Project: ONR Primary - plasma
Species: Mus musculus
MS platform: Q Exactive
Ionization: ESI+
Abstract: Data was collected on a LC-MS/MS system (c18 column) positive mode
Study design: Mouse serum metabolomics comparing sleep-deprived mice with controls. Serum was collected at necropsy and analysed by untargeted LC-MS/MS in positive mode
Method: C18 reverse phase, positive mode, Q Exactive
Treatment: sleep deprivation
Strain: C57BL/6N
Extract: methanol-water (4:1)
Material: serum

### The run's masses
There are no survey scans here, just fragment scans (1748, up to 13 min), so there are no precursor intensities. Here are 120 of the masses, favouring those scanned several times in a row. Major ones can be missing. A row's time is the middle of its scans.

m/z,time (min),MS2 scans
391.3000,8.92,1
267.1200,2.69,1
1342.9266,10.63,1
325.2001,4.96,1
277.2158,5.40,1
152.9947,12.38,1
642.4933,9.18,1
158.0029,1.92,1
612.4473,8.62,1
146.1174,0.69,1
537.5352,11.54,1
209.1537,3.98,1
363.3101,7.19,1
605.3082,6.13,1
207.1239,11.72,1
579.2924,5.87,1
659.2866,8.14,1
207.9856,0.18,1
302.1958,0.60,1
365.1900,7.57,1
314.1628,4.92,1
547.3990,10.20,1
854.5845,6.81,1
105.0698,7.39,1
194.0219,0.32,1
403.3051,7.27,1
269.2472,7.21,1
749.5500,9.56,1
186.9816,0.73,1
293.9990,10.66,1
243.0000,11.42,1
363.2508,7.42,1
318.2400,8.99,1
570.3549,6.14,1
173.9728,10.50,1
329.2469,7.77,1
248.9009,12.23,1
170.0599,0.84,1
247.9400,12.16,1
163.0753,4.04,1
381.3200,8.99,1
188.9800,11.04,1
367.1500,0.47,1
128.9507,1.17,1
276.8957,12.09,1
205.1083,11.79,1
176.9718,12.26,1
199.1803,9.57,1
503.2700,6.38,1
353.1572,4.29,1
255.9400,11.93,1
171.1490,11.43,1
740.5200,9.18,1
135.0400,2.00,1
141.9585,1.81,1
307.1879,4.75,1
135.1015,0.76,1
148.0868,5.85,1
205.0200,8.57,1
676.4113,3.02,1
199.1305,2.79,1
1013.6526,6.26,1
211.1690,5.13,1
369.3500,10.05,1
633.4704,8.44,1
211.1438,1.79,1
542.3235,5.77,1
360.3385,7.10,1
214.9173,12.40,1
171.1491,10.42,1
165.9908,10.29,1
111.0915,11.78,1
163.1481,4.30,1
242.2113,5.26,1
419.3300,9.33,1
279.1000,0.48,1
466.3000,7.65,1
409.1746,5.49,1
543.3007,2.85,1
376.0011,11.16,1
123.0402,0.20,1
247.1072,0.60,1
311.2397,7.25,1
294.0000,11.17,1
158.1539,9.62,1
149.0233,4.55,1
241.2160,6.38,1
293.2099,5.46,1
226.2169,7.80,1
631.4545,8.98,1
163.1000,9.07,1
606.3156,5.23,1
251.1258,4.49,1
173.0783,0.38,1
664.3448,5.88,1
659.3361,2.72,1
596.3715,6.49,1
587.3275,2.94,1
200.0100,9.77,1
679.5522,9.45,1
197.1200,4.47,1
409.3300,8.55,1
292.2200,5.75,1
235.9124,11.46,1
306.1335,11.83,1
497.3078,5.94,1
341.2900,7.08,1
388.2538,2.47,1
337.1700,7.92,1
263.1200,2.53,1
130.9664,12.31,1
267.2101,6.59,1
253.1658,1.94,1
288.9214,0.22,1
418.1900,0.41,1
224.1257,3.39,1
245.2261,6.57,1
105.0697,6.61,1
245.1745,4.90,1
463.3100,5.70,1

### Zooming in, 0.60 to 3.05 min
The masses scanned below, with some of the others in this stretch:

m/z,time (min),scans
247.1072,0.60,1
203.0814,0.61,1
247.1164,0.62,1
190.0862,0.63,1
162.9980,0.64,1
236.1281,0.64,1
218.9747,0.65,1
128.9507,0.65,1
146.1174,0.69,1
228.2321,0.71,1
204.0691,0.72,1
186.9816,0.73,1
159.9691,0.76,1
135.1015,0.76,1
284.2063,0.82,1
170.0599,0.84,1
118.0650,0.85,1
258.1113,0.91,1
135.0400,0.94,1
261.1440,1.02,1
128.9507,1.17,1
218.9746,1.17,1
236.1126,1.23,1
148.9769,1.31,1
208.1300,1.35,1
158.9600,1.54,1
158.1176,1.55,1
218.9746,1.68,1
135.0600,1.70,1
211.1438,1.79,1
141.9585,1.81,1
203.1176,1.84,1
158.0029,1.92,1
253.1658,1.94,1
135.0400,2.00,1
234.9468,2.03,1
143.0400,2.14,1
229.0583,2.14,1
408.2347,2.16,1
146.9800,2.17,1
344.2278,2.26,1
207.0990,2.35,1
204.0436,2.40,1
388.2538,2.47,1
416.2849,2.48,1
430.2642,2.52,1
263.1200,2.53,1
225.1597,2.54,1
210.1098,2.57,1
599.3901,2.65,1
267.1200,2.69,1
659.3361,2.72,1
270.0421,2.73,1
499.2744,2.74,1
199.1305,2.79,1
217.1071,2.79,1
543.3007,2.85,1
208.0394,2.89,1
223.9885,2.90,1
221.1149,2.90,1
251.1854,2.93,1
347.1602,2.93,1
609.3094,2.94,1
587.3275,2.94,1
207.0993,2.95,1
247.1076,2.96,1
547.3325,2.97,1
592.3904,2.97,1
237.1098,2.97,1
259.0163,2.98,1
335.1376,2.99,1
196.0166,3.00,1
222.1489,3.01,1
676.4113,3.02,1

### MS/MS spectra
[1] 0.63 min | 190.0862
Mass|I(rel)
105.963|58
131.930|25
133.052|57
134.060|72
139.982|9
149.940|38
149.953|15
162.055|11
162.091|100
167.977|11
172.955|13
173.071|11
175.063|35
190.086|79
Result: Best ion formula, uncertain: C11H12NO2+.
Structure candidates for C11H11NO2 [M+H]+, most likely first: 15% 2-ethyl-5-hydroxy-1H-indole-3-carbaldehyde, CCc1[nH]c2ccc(O)cc2c1C=O | 85% other
Annotated peaks: 133.052 C8H7NO+• | 134.060 C8H8NO+ | 162.055 C9H8NO2+ | 162.091 C10H12NO+ | 175.063 C10H9NO2+• | 190.086 C11H12NO2+ (precursor)

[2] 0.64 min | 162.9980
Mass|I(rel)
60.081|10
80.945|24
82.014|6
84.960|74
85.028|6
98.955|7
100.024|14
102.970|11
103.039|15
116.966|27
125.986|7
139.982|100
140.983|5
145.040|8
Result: Likely inorganic or metal-containing ion. A better scan would help confirm this.

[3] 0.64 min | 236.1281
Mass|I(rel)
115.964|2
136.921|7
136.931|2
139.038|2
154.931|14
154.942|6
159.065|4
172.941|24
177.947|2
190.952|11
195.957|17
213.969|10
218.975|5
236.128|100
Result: Likely inorganic or metal-containing ion.

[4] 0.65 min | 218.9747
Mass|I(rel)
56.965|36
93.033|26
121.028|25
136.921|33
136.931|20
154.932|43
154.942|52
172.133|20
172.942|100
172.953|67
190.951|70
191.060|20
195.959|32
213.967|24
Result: Likely inorganic or metal-containing ion.

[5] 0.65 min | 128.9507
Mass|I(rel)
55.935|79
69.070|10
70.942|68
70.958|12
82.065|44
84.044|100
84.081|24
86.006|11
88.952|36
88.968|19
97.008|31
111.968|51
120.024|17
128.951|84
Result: Likely inorganic or metal-containing ion.

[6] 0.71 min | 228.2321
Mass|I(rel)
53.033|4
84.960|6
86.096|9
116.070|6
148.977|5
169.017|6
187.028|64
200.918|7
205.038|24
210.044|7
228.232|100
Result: Best ion formula, uncertain: C14H30NO+. A better scan would help confirm this.

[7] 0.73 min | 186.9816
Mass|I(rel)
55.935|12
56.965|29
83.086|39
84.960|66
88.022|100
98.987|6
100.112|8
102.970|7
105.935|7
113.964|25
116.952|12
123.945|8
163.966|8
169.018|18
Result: Likely inorganic or metal-containing ion.

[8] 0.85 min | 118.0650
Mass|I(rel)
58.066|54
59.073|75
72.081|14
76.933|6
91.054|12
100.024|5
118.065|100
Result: Ion formula C8H8N+; adduct and structure open.

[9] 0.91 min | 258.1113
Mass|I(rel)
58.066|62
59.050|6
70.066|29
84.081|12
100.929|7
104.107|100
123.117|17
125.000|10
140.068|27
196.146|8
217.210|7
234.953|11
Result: Low-mass fragments fit 123.117 C9H15+, 104.107 C5H14NO+, 84.081 C5H10N+, 70.066 C4H8N+, 58.066 C3H8N+. Commonly read as 104.107 (choline), 70.066 (proline immonium), though other structures fit. Formula candidates: C15H16NO3+ 0.45. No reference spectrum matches.

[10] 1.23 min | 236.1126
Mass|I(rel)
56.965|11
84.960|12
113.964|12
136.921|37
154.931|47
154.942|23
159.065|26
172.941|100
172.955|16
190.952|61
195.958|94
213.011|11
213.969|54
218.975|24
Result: Likely inorganic or metal-containing ion.

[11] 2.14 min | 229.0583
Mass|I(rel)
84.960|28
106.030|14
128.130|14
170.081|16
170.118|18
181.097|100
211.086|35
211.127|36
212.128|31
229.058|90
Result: No formula scored well. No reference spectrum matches.

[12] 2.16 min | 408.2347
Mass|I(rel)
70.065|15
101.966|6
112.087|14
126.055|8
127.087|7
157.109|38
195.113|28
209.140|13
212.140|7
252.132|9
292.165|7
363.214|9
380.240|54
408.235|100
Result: Ion C18H30N7O4+, likely [M+H]+ of C18H29N7O4; structure open. Class: Carboxylic acids and derivatives. A better scan would help confirm this.
Structure candidates for C18H29N7O4 [M+H]+, most likely first: 11% N=C(N)NCCCC1NC(=O)C2CCCN2C(=O)C2CCCN2C(=O)CNC1=O (in silico) | 4% N=C(N)NCCCC1NC(=O)CNC(=O)C2CCCN2C(=O)C2CCCN2C1=O (in silico) | 85% other
Annotated peaks: 70.065 C4H8N+ | 112.087 C5H10N3+ | 126.055 C6H8NO2+ | 127.087 C6H11N2O+ | 157.109 C6H13N4O+ | 195.113 C10H15N2O2+ | 209.140 C10H17N4O+ | 212.140 C10H18N3O2+ | 252.132 C10H16N6O2+• | 363.214 C17H27N6O3+ | 380.240 C17H30N7O3+ | 408.235 C18H30N7O4+ (precursor)

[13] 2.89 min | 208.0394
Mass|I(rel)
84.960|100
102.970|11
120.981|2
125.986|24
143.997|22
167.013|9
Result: Likely calcium adduct ion: CaC7H10N3O2+.

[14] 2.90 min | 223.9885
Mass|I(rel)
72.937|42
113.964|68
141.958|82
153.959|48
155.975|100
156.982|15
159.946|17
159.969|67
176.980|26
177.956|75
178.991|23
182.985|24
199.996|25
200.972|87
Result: Likely inorganic or metal-containing ion.

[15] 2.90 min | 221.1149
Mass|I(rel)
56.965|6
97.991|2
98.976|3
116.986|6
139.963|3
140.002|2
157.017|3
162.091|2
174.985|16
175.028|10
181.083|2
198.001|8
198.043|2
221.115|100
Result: No formula scored well. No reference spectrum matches.

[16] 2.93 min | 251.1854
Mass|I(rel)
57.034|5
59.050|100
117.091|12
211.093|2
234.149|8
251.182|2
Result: [M+H]+ of C12H26O5; best candidate, uncertain: Tetrapropylene glycol, CC(O)COC(C)COC(C)COC(C)CO. Class: Organooxygen compounds.
Structure candidates for C12H26O5 [M+H]+, most likely first: 52% Tetrapropylene glycol, CC(O)COC(C)COC(C)COC(C)CO | 7% CC(O)COCC(C)OC(C)COCC(C)O | 6% 1-[2-[2-(2-hydroxypropoxy)propoxy]propoxy]propan-2-ol, CC(O)COCC(C)OCC(C)OCC(C)O | 4% 3-[3-[3-(3-hydroxypropoxy)propoxy]propoxy]propan-1-ol, OCCCOCCCOCCCOCCCO | 31% other
Annotated peaks: 57.034 C3H5O+ | 59.050 C3H7O+ | 117.091 C6H13O2+ | 251.182 C12H27O5+ (precursor)

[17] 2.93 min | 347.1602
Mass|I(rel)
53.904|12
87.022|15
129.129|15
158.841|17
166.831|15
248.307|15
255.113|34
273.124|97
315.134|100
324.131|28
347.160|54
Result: Ion formula C18H23N2O5+; adduct and structure open. A better scan would help confirm this.
Annotated peaks: 255.113 C15H15N2O2+ | 273.124 C15H17N2O3+ | 315.134 C17H19N2O4+ | 347.160 C18H23N2O5+ (precursor)

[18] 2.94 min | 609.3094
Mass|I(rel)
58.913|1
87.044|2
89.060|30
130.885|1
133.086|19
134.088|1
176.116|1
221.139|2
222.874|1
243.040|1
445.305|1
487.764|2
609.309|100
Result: Ion C26H50NaO14+, likely [M+Na]+ of C26H50O14; structure open. This ion alone may not settle the call.
Annotated peaks: 87.044 C4H7O2+ | 89.060 C4H9O2+ | 133.086 C6H13O3+ | 609.309 C26H50NaO14+ (precursor)

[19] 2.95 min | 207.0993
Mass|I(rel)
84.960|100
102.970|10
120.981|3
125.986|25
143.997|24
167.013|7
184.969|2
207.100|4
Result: Best ion formula, uncertain: C10H16NaO3+. This ion alone may not settle the call. Much of the strong signal is not assigned to this ion.

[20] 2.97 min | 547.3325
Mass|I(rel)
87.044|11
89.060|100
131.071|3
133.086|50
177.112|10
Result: [M+H]+ of C24H50O13, probably dodecaethylene glycol, OCCOCCOCCOCCOCCOCCOCCOCCOCCOCCOCCOCCO. Class: Organooxygen compounds.
Structure candidates for C24H50O13 [M+H]+, most likely first: 84% dodecaethylene glycol, OCCOCCOCCOCCOCCOCCOCCOCCOCCOCCOCCOCCO | 16% other
Annotated peaks: 87.044 C4H7O2+ | 89.060 C4H9O2+ (piece *CCOCCO) | 133.086 C6H13O3+ (piece *CCOCCOCCO) | 177.112 C8H17O4+ (piece *CCOCCOCCOCCO)

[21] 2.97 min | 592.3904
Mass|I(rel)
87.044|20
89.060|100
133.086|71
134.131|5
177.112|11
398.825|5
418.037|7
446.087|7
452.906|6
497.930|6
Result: Ion C26H58NO13+, likely [M+NH4]+ of C26H54O13; structure open. Class: Organooxygen compounds.
Annotated peaks: 87.044 C4H7O2+ | 89.060 C4H9O2+ | 133.086 C6H13O3+ | 177.112 C8H17O4+

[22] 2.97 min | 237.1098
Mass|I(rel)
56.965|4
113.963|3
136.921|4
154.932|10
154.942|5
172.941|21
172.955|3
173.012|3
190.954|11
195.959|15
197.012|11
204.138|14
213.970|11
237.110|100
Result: Best ion formula, uncertain: C11H18NaO4+. This ion alone may not settle the call.

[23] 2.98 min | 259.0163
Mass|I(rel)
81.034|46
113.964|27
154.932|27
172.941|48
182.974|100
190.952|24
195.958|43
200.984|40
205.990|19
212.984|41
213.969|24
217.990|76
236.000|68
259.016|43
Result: Likely inorganic or metal-containing ion.

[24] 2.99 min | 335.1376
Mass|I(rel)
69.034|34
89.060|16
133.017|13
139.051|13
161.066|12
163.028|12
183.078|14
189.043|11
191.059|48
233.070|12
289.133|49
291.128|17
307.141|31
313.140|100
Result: Likely metal adduct ion.

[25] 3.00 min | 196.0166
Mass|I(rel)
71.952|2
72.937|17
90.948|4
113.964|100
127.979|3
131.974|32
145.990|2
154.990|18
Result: Likely inorganic or metal-containing ion.

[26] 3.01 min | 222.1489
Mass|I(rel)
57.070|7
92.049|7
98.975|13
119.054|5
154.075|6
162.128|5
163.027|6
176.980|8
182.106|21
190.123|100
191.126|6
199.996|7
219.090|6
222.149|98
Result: Best ion formula, uncertain: C13H20NO2+. A better scan would help confirm this.
Annotated peaks: 57.070 C4H9+ | 92.049 C6H6N+ | 162.128 C11H16N+ | 190.123 C12H16NO+ | 222.149 C13H20NO2+ (precursor)

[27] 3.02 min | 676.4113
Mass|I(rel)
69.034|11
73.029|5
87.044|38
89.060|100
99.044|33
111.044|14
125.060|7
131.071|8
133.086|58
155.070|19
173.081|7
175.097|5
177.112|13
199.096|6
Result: Best ion formula, uncertain: C30H62NO15+.
Structure candidates for C30H58O15 [M+NH4]+, most likely first: 12% CCOCCOCCOCCOCCOCCOC1COC2C(OCCOCCOCCOCCOCCOCCO)COC12 (in silico) | 88% other
Annotated peaks: 69.034 C4H5O+ | 73.029 C3H5O2+ | 87.044 C4H7O2+ | 89.060 C4H9O2+ | 99.044 C5H7O2+ | 111.044 C6H7O2+ | 125.060 C7H9O2+ | 131.071 C6H11O3+ | 133.086 C6H13O3+ | 155.070 C8H11O3+ | 173.081 C8H13O4+ | 175.097 C8H15O4+ | 177.112 C8H17O4+ | 199.096 C10H15O4+

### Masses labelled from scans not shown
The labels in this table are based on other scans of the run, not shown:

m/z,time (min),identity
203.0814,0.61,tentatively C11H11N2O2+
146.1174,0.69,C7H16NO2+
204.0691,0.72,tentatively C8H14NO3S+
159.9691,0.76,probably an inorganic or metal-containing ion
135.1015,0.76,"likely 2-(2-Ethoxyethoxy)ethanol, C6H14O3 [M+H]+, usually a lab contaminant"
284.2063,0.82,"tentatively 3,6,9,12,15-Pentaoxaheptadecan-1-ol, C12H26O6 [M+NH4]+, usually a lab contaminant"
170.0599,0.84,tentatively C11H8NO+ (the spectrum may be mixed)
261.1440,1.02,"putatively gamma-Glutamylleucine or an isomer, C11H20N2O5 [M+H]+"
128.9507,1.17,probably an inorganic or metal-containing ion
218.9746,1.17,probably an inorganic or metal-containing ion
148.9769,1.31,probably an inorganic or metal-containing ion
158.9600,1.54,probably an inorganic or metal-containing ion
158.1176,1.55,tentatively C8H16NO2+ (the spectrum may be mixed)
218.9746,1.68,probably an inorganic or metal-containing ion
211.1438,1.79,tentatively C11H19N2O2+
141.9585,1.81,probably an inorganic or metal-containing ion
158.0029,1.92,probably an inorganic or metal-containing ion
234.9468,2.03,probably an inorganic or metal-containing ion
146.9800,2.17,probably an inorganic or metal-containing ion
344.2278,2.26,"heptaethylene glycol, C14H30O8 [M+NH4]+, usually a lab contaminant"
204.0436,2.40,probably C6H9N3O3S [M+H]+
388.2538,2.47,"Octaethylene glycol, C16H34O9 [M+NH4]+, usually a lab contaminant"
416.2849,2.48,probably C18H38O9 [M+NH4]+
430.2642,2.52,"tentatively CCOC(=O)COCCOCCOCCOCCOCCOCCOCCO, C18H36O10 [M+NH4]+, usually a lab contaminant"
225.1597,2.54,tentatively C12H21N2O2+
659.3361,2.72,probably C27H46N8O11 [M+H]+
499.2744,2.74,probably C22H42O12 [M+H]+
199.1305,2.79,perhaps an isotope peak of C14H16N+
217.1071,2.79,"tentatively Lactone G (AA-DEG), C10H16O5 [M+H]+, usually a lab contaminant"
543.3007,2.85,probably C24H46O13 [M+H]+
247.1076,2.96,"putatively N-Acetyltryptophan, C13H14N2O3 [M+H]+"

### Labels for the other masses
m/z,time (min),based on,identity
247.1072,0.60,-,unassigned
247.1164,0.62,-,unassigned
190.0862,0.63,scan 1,tentatively C11H12NO2+
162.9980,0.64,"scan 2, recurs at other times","probably an inorganic or metal-containing ion (perhaps background, or a peak's tail)"
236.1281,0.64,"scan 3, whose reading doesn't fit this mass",unassigned
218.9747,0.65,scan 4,probably an inorganic or metal-containing ion
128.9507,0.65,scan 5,probably an inorganic or metal-containing ion
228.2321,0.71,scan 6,tentatively C14H30NO+
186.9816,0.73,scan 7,probably an inorganic or metal-containing ion
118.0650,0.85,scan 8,probably C8H8N+
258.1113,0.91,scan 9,unassigned
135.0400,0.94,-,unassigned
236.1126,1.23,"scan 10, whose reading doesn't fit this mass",unassigned
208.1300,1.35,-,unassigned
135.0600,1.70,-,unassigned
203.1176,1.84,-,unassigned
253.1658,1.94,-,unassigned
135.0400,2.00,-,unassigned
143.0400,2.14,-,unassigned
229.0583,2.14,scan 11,unassigned
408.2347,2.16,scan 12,probably C18H29N7O4 [M+H]+
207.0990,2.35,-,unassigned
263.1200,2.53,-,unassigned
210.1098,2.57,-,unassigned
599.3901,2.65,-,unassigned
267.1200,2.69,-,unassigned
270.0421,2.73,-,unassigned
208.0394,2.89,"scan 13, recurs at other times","probably a calcium adduct ion (perhaps background, or a peak's tail)"
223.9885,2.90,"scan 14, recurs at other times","probably an inorganic or metal-containing ion (perhaps background, or a peak's tail)"
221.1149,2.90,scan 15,unassigned
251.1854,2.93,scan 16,"tentatively Tetrapropylene glycol, C12H26O5 [M+H]+, usually a lab contaminant"
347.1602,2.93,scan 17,probably C18H23N2O5+
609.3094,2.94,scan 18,probably C26H50O14 [M+Na]+
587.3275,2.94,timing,probably [M+H]+ of the molecule that gives 609.3094 (C26H50O14)
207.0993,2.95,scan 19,tentatively C10H16NaO3+ (the spectrum may be mixed)
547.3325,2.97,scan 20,"likely dodecaethylene glycol, C24H50O13 [M+H]+, usually a lab contaminant"
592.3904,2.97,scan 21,probably C26H54O13 [M+NH4]+
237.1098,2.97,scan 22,tentatively C11H18NaO4+
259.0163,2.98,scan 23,probably an inorganic or metal-containing ion
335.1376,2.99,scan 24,probably a metal adduct ion
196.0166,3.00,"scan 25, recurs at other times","probably an inorganic or metal-containing ion (perhaps background, or a peak's tail)"
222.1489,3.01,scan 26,tentatively C13H20NO2+
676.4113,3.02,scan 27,tentatively C30H62NO15+

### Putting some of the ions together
- At 2.94 min, 2 masses probably come from one molecule, C26H50O14: 609.3094 [M+Na]+ and 587.3275 [M+H]+.